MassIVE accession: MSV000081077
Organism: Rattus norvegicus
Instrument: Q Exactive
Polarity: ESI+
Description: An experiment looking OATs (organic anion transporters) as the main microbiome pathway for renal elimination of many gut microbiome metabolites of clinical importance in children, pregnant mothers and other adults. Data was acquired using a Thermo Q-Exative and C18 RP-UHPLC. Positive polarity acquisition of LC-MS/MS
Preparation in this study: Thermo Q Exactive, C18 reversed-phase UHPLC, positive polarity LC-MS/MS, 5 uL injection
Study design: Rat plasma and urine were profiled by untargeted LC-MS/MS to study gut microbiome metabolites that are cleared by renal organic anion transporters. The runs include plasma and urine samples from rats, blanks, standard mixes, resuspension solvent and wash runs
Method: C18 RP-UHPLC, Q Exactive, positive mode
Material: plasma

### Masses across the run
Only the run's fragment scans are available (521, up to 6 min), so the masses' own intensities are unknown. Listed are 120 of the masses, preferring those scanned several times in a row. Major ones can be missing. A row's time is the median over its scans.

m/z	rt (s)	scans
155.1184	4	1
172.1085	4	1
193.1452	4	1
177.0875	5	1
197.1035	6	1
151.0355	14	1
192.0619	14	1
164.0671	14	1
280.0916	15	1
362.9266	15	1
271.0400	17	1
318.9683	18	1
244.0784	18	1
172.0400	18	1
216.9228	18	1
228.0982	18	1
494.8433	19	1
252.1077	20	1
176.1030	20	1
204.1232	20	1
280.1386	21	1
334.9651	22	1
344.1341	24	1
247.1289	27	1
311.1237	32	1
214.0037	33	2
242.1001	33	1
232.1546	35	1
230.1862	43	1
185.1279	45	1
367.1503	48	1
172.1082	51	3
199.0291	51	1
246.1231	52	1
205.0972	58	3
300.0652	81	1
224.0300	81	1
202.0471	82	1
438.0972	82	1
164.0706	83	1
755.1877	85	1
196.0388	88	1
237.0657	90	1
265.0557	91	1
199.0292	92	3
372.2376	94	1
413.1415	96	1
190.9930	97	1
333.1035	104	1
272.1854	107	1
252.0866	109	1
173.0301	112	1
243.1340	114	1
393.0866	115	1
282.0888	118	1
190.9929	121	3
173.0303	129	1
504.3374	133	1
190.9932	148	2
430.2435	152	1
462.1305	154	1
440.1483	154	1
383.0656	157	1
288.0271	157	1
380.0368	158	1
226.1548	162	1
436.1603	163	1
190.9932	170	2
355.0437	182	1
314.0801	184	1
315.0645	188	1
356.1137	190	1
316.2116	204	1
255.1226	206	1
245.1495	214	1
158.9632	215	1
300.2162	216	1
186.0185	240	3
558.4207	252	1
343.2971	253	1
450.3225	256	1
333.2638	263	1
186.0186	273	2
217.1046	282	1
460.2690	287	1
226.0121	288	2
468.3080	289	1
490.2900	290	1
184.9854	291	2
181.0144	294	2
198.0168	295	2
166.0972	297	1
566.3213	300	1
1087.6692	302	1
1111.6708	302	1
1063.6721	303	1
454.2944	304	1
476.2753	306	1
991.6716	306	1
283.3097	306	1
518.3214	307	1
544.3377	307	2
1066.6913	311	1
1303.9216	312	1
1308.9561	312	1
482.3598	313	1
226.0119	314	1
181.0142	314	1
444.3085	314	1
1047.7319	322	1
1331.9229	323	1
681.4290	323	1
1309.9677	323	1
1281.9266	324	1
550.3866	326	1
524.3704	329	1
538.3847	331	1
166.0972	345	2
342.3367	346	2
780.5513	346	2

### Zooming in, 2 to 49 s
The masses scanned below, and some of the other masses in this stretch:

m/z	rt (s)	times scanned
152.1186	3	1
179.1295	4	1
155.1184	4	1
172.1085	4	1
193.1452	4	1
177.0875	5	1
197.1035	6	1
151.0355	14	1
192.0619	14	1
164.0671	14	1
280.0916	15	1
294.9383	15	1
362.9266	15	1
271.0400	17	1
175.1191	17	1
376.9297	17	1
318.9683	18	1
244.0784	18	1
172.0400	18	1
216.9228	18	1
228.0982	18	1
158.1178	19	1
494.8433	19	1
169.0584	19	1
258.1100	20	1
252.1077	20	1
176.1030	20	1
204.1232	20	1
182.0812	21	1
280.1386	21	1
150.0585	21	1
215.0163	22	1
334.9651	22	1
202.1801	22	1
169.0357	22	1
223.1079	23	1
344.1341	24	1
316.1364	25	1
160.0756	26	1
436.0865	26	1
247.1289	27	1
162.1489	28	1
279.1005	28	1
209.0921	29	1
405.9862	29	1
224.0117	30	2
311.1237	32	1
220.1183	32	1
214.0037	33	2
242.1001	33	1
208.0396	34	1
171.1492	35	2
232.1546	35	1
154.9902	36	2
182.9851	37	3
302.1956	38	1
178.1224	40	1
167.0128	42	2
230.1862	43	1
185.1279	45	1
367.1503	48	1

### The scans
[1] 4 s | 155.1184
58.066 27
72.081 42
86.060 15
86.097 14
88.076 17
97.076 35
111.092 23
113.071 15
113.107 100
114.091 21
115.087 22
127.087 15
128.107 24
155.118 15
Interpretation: Ion formula C8H15N2O+; adduct and structure open. (p = 0.98).
Peaks: m/z 58.066 C3H8N+; m/z 72.081 C4H10N+; m/z 86.060 C4H8NO+; m/z 86.097 C5H12N+; m/z 88.076 C4H10NO+; m/z 97.076 C5H9N2+; m/z 111.092 C6H11N2+; m/z 113.071 C5H9N2O+; m/z 113.107 C6H13N2+; m/z 114.091 C6H12NO+; m/z 115.087 C5H11N2O+; m/z 127.087 C6H11N2O+; m/z 128.107 C7H14NO+; m/z 155.118 C8H15N2O+ (precursor)

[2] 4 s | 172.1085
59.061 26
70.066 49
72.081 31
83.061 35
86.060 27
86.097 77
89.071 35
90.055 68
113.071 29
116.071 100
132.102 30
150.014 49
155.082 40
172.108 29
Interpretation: Ion formula probably C7H14N3O2+. (p = 0.73).
Peaks: m/z 59.061 C2H7N2+; m/z 70.066 C4H8N+; m/z 72.081 C4H10N+; m/z 83.061 C4H7N2+; m/z 86.060 C4H8NO+; m/z 86.097 C5H12N+; m/z 89.071 C3H9N2O+; m/z 90.055 C3H8NO2+; m/z 113.071 C5H9N2O+; m/z 116.071 C5H10NO2+; m/z 132.102 C6H14NO2+; m/z 155.082 C7H11N2O2+; m/z 172.108 C7H14N3O2+ (precursor)

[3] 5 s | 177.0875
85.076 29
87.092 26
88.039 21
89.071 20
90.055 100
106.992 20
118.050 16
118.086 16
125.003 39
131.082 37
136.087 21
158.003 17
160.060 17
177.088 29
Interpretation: Ion formula C6H13N2O4+; adduct and structure open. (p = 0.92). Class: Carboxylic acids and derivatives.
Peaks: m/z 85.076 C4H9N2+; m/z 87.092 C4H11N2+; m/z 88.039 C3H6NO2+; m/z 89.071 C3H9N2O+; m/z 90.055 C3H8NO2+; m/z 118.050 C4H8NO3+; m/z 118.086 C5H12NO2+; m/z 131.082 C5H11N2O2+; m/z 160.060 C6H10NO4+; m/z 177.088 C6H13N2O4+ (precursor)

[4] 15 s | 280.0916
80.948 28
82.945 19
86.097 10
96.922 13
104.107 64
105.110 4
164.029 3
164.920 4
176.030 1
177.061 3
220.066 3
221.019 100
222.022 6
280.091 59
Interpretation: [M+Na]+ of C8H20NO6P, probably Glycero-3-phosphocholine, C[N+](C)(C)CCOP(=O)([O-])OCC(O)CO. (p = 0.85).
Possible structures for C8H20NO6P [M+Na]+ (probability): Glycero-3-phosphocholine, C[N+](C)(C)CCOP(=O)([O-])OCC(O)CO (0.85); beta-glycerylphosphocholine, C[N+](C)(C)CCOP(=O)([O-])OC(CO)CO (0.03); other (0.12)
Peaks: m/z 86.097 C5H12N+; m/z 104.107 C5H14NO+ choline; m/z 221.019 C5H11NaO6P+ (piece *CCOP(=O)([O-])OCC(O)CO); m/z 280.091 C8H20NNaO6P+ (precursor)

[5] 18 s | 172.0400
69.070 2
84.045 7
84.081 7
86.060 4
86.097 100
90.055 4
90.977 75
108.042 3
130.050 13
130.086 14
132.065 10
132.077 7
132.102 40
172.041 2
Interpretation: Ion formula C5H11NNaO2S+; adduct and structure open. This ion alone may not settle the call. Some main peaks are unassigned, so the spectrum may be mixed.

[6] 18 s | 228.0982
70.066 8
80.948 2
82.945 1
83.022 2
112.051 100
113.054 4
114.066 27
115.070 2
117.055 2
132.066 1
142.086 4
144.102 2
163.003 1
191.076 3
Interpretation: Tentatively Deoxycytidine, N=c1ccn(C2CC(O)C(CO)O2)c(O)n1 or a related isomer (C9H13N3O4, [M+H]+). (p = 0.58).
Possible structures for C9H13N3O4 [M+H]+ (probability): Deoxycytidine, N=c1ccn(C2CC(O)C(CO)O2)c(O)n1 (0.37); other (0.63)
Peaks: m/z 70.066 C4H8N+; m/z 112.051 C4H6N3O+; m/z 114.066 C4H8N3O+; m/z 142.086 C7H12NO2+

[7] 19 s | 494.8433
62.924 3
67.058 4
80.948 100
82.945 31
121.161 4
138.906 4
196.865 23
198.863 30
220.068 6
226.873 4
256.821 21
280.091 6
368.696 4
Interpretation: Likely inorganic or metal-containing ion. (p = 0.80)

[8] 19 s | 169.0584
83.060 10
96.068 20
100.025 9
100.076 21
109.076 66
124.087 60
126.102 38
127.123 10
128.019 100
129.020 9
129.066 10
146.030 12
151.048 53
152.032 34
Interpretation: [M+Na]+ of C5H10N2O3, probably Glutamine, NC(=O)CCC(N)C(=O)O. This scan alone may not settle the call. (p = 0.87).
Possible structures for C5H10N2O3 [M+Na]+ (probability): Glutamine, NC(=O)CCC(N)C(=O)O (0.87); other (0.13)
Peaks: m/z 83.060 C4H7N2+; m/z 100.076 C5H10NO+; m/z 129.066 C5H9N2O2+; m/z 151.048 C5H8N2NaO2+; m/z 152.032 C5H7NNaO3+

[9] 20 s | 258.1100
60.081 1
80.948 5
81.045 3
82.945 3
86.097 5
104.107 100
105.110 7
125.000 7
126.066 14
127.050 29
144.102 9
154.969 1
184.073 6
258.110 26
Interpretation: Appears at about the same time as scan 4, and together they fit one molecule, C8H20NO6P, as [M+Na]+ there and [M+H]+ here. The ion is then C8H21NO6P+.
Peaks: m/z 86.097 C5H12N+; m/z 104.107 C5H14NO+; m/z 125.000 C2H6O4P+; m/z 144.102 C7H14NO2+; m/z 184.073 C5H15NO4P+; m/z 258.110 C8H21NO6P+ (precursor)

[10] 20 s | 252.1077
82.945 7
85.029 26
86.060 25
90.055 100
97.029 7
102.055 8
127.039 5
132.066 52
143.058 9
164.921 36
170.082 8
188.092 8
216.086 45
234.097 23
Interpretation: Likely formula C9H17NO7 ([M+H]+, ion C9H18NO7+). (p = 0.95).
Possible structures for C9H17NO7 [M+H]+ (probability): CC(NC(C=O)C(O)C(O)C(O)CO)C(=O)O (0.10); N-(1-deoxy-fructopyranos-1-yl)-alanine betaine, CC(NCC1(O)OCC(O)C(O)C1O)C(=O)O (0.06); N-(1-Deoxy-1-fructosyl)alanine, CC(NCC1(O)OC(CO)C(O)C1O)C(=O)O (0.05); other (0.79)
Peaks: m/z 85.029 C4H5O2+; m/z 86.060 C4H8NO+; m/z 90.055 C3H8NO2+; m/z 97.029 C5H5O2+; m/z 102.055 C4H8NO2+; m/z 127.039 C6H7O3+; m/z 132.066 C5H10NO3+; m/z 170.082 C8H12NO3+; m/z 188.092 C8H14NO4+; m/z 216.086 C9H14NO5+; m/z 234.097 C9H16NO6+

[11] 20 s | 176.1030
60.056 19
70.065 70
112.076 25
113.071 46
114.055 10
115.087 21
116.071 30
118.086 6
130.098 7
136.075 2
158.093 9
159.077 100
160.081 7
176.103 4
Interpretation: [M+H]+, C6H13N3O3, NC(=O)NCCCC(N)C(=O)O, Citrulline [level 2].
Peaks: m/z 70.065 C4H8N+; m/z 113.071 C5H9N2O+; m/z 114.055 C5H8NO2+; m/z 115.087 C5H11N2O+; m/z 116.071 C5H10NO2+ (piece *CCCC(N)C(=O)O); m/z 130.098 C5H12N3O+; m/z 159.077 C6H11N2O3+; m/z 176.103 C6H14N3O3+ (precursor)

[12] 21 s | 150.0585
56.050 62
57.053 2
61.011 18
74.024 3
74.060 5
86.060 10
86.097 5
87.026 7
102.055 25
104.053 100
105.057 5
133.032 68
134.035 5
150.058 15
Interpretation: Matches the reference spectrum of Methionine. Formula C5H11NO2S, ion [M+H]+, structure CSCCC(N)C(=O)O.
Peaks: m/z 56.050 C3H6N+; m/z 61.011 C2H5S+; m/z 74.024 C2H4NO2+; m/z 74.060 C3H8NO+; m/z 87.026 C4H7S+; m/z 102.055 C4H8NO2+; m/z 104.053 C4H10NS+; m/z 133.032 C5H9O2S+; m/z 150.058 C5H12NO2S+ (precursor)

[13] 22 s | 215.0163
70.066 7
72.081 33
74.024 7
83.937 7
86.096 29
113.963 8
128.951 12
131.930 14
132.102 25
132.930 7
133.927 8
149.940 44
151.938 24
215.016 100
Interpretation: Not annotated.

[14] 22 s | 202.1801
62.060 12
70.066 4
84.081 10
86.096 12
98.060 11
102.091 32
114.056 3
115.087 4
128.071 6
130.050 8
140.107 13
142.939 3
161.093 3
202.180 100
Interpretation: Likely formula C11H23NO2 ([M+H]+, ion C11H24NO2+). (p = 0.84).
Possible structures for C11H23NO2 [M+H]+ (probability): 4-Hydroxy-1-(2-hydroxyethyl)-2,2,6,6-tetramethylpiperidine, CC1(C)CC(O)CC(C)(C)N1CCO (0.31); other (0.69)
Peaks: m/z 62.060 C2H8NO+; m/z 70.066 C4H8N+; m/z 84.081 C5H10N+; m/z 86.096 C5H12N+; m/z 98.060 C5H8NO+; m/z 102.091 C5H12NO+; m/z 140.107 C8H14NO+; m/z 202.180 C11H24NO2+ (precursor)

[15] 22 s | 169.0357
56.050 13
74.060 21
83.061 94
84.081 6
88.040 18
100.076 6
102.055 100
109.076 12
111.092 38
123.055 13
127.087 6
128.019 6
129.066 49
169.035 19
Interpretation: Ion formula probably C5H5N4O3+. This scan alone may not settle the call. Some main peaks are unassigned, so the spectrum may be mixed.

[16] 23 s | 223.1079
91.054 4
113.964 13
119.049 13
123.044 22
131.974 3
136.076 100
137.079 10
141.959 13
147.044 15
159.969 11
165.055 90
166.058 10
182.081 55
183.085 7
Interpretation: Ion formula C11H15N2O3+; adduct and structure open. (p = 1.00).
Peaks: m/z 119.049 C8H7O+; m/z 123.044 C7H7O2+; m/z 136.076 C8H10NO+; m/z 147.044 C9H7O2+; m/z 165.055 C9H9O3+; m/z 182.081 C9H12NO3+

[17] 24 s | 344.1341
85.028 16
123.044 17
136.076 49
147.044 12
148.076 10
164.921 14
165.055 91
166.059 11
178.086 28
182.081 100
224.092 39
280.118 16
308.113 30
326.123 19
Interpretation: Tentatively O=C(O)C(Cc1ccc(O)cc1)NC1OC(CO)C(O)C(O)C1O or a related isomer (C15H21NO8, [M+H]+). (p = 0.51).
Possible structures for C15H21NO8 [M+H]+ (probability): O=C(O)C(Cc1ccc(O)cc1)NC1OC(CO)C(O)C(O)C1O (0.38); O=C(O)C(Cc1ccc(O)cc1)NC1(CO)OC(CO)C(O)C1O (0.05); N-Fructosyl tyrosine, O=C(O)C(Cc1ccc(O)cc1)NCC1(O)OC(CO)C(O)C1O (0.04); NC(Cc1ccc(O)cc1)C(=O)OCC1OC(O)C(O)C(O)C1O (0.04); other (0.49)
Peaks: m/z 85.028 C4H5O2+; m/z 123.044 C7H7O2+; m/z 136.076 C8H10NO+; m/z 147.044 C9H7O2+; m/z 148.076 C9H10NO+; m/z 165.055 C9H9O3+; m/z 178.086 C10H12NO2+; m/z 182.081 C9H12NO3+; m/z 224.092 C11H14NO4+; m/z 280.118 C14H18NO5+; m/z 308.113 C15H18NO6+; m/z 326.123 C15H20NO7+

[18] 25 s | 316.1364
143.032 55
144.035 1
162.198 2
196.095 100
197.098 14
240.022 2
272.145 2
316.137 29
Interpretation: Likely formula C12H23NO7 ([M+Na]+, ion C12H23NNaO7+). (p = 0.99).
Possible structures for C12H23NO7 [M+Na]+ (probability): CCC(C)C(NC(C=O)C(O)C(O)C(O)CO)C(=O)O (in silico) (0.13); CC(C)CC(NC(C=O)C(O)C(O)C(O)CO)C(=O)O (0.13); CC(C)CC(NC1OC(CO)C(O)C(O)C1O)C(=O)O (0.03); other (0.71)
Peaks: m/z 143.032 C4H8NaO4+; m/z 196.095 C8H15NNaO3+; m/z 316.137 C12H23NNaO7+ (precursor)

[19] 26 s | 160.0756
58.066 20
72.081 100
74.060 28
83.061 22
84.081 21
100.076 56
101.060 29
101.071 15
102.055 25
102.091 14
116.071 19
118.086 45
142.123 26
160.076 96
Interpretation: Ion formula C10H10NO+; adduct and structure open. This ion alone may not settle the call.

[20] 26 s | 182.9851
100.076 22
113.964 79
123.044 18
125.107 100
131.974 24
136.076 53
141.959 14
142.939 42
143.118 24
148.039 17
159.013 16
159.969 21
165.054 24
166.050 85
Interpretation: Likely inorganic or metal-containing ion. This scan alone may not settle the call. (p = 0.78)

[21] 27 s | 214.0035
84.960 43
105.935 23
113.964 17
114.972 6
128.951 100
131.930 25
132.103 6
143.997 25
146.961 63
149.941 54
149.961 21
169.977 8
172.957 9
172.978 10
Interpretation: Likely inorganic or metal-containing ion. (p = 0.80)

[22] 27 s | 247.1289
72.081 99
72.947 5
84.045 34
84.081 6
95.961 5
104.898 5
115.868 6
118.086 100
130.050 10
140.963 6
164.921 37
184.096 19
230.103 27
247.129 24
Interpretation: [M+H]+ of C10H18N2O5; best candidate, uncertain: gamma-glutamylvaline, CC(C)C(NC(=O)CCC(N)C(=O)O)C(=O)O. (p = 0.69).
Possible structures for C10H18N2O5 [M+H]+ (probability): gamma-glutamylvaline, CC(C)C(NC(=O)CCC(N)C(=O)O)C(=O)O (0.69); 2-amino-5-[[(1S)-1-carboxybutyl]amino]-5-oxopentanoic acid, CCCC(NC(=O)CCC(N)C(=O)O)C(=O)O (0.04); other (0.27)
Peaks: m/z 72.081 C4H10N+; m/z 84.045 C4H6NO+; m/z 84.081 C5H10N+; m/z 118.086 C5H12NO2+; m/z 130.050 C5H8NO3+; m/z 184.096 C9H14NO3+; m/z 230.103 C10H16NO5+; m/z 247.129 C10H19N2O5+ (precursor)

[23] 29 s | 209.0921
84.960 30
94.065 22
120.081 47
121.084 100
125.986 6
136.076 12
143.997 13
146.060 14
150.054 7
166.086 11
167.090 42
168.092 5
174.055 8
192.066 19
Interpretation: Ion formula probably C10H13N2O3+. This scan alone may not settle the call. Some main peaks are unassigned, so the spectrum may be mixed.

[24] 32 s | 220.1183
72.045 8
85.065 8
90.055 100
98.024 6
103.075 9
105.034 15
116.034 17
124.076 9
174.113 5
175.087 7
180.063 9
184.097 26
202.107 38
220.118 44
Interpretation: [M+H]+ of pantothenic acid (C9H17NO5); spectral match. CC(C)(CO)C(O)C(=O)NCCC(=O)O.
Peaks: m/z 72.045 C3H6NO+; m/z 85.065 C5H9O+; m/z 90.055 C3H8NO2+; m/z 98.024 C4H4NO2+; m/z 103.075 C5H11O2+ (piece *C(O)C(C)(C)CO); m/z 116.034 C4H6NO3+ (piece *C(=O)NCCC(=O)O); m/z 124.076 C7H10NO+; m/z 174.113 C8H16NO3+; m/z 184.097 C9H14NO3+; m/z 202.107 C9H16NO4+; m/z 220.118 C9H18NO5+ (precursor)

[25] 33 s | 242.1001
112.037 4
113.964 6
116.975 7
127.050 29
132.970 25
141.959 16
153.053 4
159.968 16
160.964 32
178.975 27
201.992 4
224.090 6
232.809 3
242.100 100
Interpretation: Comes out with scan 24, and the two masses fit one molecule, C9H17NO5, as [M+H]+ there and [M+Na]+ here. That would make the ion C9H17NNaO5+.

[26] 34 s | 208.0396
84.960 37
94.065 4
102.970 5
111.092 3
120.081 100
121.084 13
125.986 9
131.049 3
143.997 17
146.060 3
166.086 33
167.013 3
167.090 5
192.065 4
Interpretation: Likely calcium adduct ion: CaC7H10N3O2+. This scan alone may not settle the call. (p = 0.79)

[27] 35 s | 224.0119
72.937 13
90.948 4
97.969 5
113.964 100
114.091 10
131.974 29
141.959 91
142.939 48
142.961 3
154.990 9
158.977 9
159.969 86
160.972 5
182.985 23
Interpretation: Likely inorganic or metal-containing ion. (p = 0.80)

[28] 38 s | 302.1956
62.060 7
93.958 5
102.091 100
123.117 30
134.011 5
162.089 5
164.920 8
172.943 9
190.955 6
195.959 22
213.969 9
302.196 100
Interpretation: [M+H]+ of C15H27NO5; best candidate, uncertain: CC1(C)CC(OC(=O)CCC(=O)O)CC(C)(C)N1CCO. (p = 0.68).
Possible structures for C15H27NO5 [M+H]+ (probability): CC1(C)CC(OC(=O)CCC(=O)O)CC(C)(C)N1CCO (0.68); other (0.32)
Peaks: m/z 62.060 C2H8NO+; m/z 102.091 C5H12NO+; m/z 123.117 C9H15+; m/z 302.196 C15H28NO5+ (precursor)

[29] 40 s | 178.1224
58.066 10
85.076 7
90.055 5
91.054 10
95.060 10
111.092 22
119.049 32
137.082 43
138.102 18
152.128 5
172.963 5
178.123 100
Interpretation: Ion formula C11H16NO+; adduct and structure open.

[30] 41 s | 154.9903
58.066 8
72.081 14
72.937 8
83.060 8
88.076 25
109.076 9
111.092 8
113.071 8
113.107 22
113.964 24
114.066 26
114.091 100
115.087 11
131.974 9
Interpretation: Likely iron adduct ion: FeC4H7N2O+. This scan alone may not settle the call. (p = 0.90)

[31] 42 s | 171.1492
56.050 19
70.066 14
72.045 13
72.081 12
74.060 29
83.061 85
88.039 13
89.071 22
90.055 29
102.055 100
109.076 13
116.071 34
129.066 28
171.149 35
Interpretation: Ion formula probably C9H19N2O+. This spectrum alone may not be enough to confirm it. (p = 0.80).
Peaks: m/z 56.050 C3H6N+; m/z 70.066 C4H8N+; m/z 72.045 C3H6NO+; m/z 72.081 C4H10N+; m/z 74.060 C3H8NO+; m/z 83.061 C4H7N2+; m/z 89.071 C3H9N2O+; m/z 109.076 C6H9N2+; m/z 171.149 C9H19N2O+ (precursor)

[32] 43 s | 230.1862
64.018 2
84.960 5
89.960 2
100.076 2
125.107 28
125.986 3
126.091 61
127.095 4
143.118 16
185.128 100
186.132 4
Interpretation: Ion formula C11H24N3O2+; adduct and structure open. (p = 0.98).
Peaks: m/z 125.107 C7H13N2+; m/z 126.091 C7H12NO+; m/z 143.118 C7H15N2O+; m/z 185.128 C9H17N2O2+

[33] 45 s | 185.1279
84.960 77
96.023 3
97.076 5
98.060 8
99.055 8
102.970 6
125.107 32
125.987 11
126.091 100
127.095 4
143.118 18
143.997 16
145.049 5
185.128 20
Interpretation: Likely formula C9H16N2O2 ([M+H]+, ion C9H17N2O2+). (p = 0.86).
Possible structures for C9H16N2O2 [M+H]+ (probability): N-[3-(2-oxopyrrolidin-1-yl)propyl]acetamide, CC(=O)NCCCN1CCCC1=O (0.31); other (0.69)
Peaks: m/z 97.076 C5H9N2+; m/z 98.060 C5H8NO+; m/z 99.055 C4H7N2O+; m/z 125.107 C7H13N2+; m/z 126.091 C7H12NO+; m/z 143.118 C7H15N2O+; m/z 185.128 C9H17N2O2+ (precursor)

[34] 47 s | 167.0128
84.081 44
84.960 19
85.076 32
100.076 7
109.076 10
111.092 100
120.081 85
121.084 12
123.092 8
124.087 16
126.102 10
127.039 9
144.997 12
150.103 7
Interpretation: Not annotated.

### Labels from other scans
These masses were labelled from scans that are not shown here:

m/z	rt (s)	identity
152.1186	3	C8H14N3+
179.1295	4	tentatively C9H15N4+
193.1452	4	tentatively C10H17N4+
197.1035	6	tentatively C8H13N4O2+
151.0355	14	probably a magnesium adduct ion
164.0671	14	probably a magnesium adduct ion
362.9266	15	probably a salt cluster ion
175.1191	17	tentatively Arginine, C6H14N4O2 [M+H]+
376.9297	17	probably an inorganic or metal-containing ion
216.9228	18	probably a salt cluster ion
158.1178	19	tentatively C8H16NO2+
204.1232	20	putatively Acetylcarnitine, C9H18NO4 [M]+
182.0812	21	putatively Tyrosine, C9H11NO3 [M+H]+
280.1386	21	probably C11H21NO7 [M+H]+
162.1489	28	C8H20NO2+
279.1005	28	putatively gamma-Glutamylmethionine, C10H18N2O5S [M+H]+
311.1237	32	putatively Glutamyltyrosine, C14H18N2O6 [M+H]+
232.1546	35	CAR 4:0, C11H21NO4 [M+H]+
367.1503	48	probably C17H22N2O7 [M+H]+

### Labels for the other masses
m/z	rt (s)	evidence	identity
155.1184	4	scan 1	C8H15N2O+
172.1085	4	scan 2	tentatively C7H14N3O2+
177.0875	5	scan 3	C6H13N2O4+
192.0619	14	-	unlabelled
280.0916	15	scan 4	likely Glycero-3-phosphocholine, C8H20NO6P [M+Na]+
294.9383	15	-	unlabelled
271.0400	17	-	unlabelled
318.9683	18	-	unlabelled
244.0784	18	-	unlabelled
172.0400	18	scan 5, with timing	probably [M+Na]+ of the molecule that gives 150.0585 (putatively Methionine)
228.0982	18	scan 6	tentatively Deoxycytidine or an isomer, C9H13N3O4 [M+H]+
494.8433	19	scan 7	probably an inorganic or metal-containing ion
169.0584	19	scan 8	likely Glutamine, C5H10N2O3 [M+Na]+
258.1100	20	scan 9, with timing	probably [M+H]+ of the molecule that gives 280.0916 (likely Glycero-3-phosphocholine)
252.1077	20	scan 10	probably C9H17NO7 [M+H]+
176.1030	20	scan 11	putatively Citrulline, C6H13N3O3 [M+H]+
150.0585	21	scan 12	putatively Methionine, C5H11NO2S [M+H]+
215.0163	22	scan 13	unlabelled
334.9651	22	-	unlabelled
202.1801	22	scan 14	probably C11H23NO2 [M+H]+
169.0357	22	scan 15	tentatively C5H5N4O3+ (the spectrum may be mixed)
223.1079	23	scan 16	C11H15N2O3+
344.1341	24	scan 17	tentatively O=C(O)C(Cc1ccc(O)cc1)NC1OC(CO)C(O)C(O)C1O or an isomer, C15H21NO8 [M+H]+
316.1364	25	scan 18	probably C12H23NO7 [M+Na]+
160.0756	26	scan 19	probably C10H10NO+
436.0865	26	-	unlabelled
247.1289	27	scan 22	tentatively gamma-glutamylvaline, C10H18N2O5 [M+H]+
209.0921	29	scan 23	tentatively C10H13N2O3+ (the spectrum may be mixed)
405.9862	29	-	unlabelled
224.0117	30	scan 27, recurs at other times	probably an inorganic or metal-containing ion (perhaps background, or a peak's tail)
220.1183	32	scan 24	putatively pantothenic acid, C9H17NO5 [M+H]+
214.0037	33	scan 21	probably an inorganic or metal-containing ion
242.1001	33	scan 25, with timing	probably [M+Na]+ of the molecule that gives 220.1183 (putatively pantothenic acid)
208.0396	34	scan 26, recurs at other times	probably a calcium adduct ion (perhaps background, or a peak's tail)
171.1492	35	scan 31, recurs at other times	tentatively C9H19N2O+ (perhaps background, or a peak's tail)
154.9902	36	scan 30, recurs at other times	probably an iron adduct ion (perhaps background, or a peak's tail)
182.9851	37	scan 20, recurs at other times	probably an inorganic or metal-containing ion (perhaps background, or a peak's tail)
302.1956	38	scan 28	tentatively CC1(C)CC(OC(=O)CCC(=O)O)CC(C)(C)N1CCO, C15H27NO5 [M+H]+, usually a lab contaminant
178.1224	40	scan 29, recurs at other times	probably C11H16NO+ (perhaps background, or a peak's tail)
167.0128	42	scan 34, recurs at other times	unlabelled (perhaps background, or a peak's tail)
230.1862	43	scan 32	C11H24N3O2+
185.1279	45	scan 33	probably C9H16N2O2 [M+H]+

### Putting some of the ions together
- At 15 s, 2 masses probably come from one molecule, likely Glycero-3-phosphocholine (C8H20NO6P): 280.0916 [M+Na]+ and 258.1100 [M+H]+.
- At 21 s, 2 masses probably come from one molecule, putatively Methionine (C5H11NO2S): 150.0585 [M+H]+ and 172.0400 [M+Na]+.
- At 32 s, 2 masses probably come from one molecule, putatively pantothenic acid (C9H17NO5): 220.1183 [M+H]+ and 242.1001 [M+Na]+.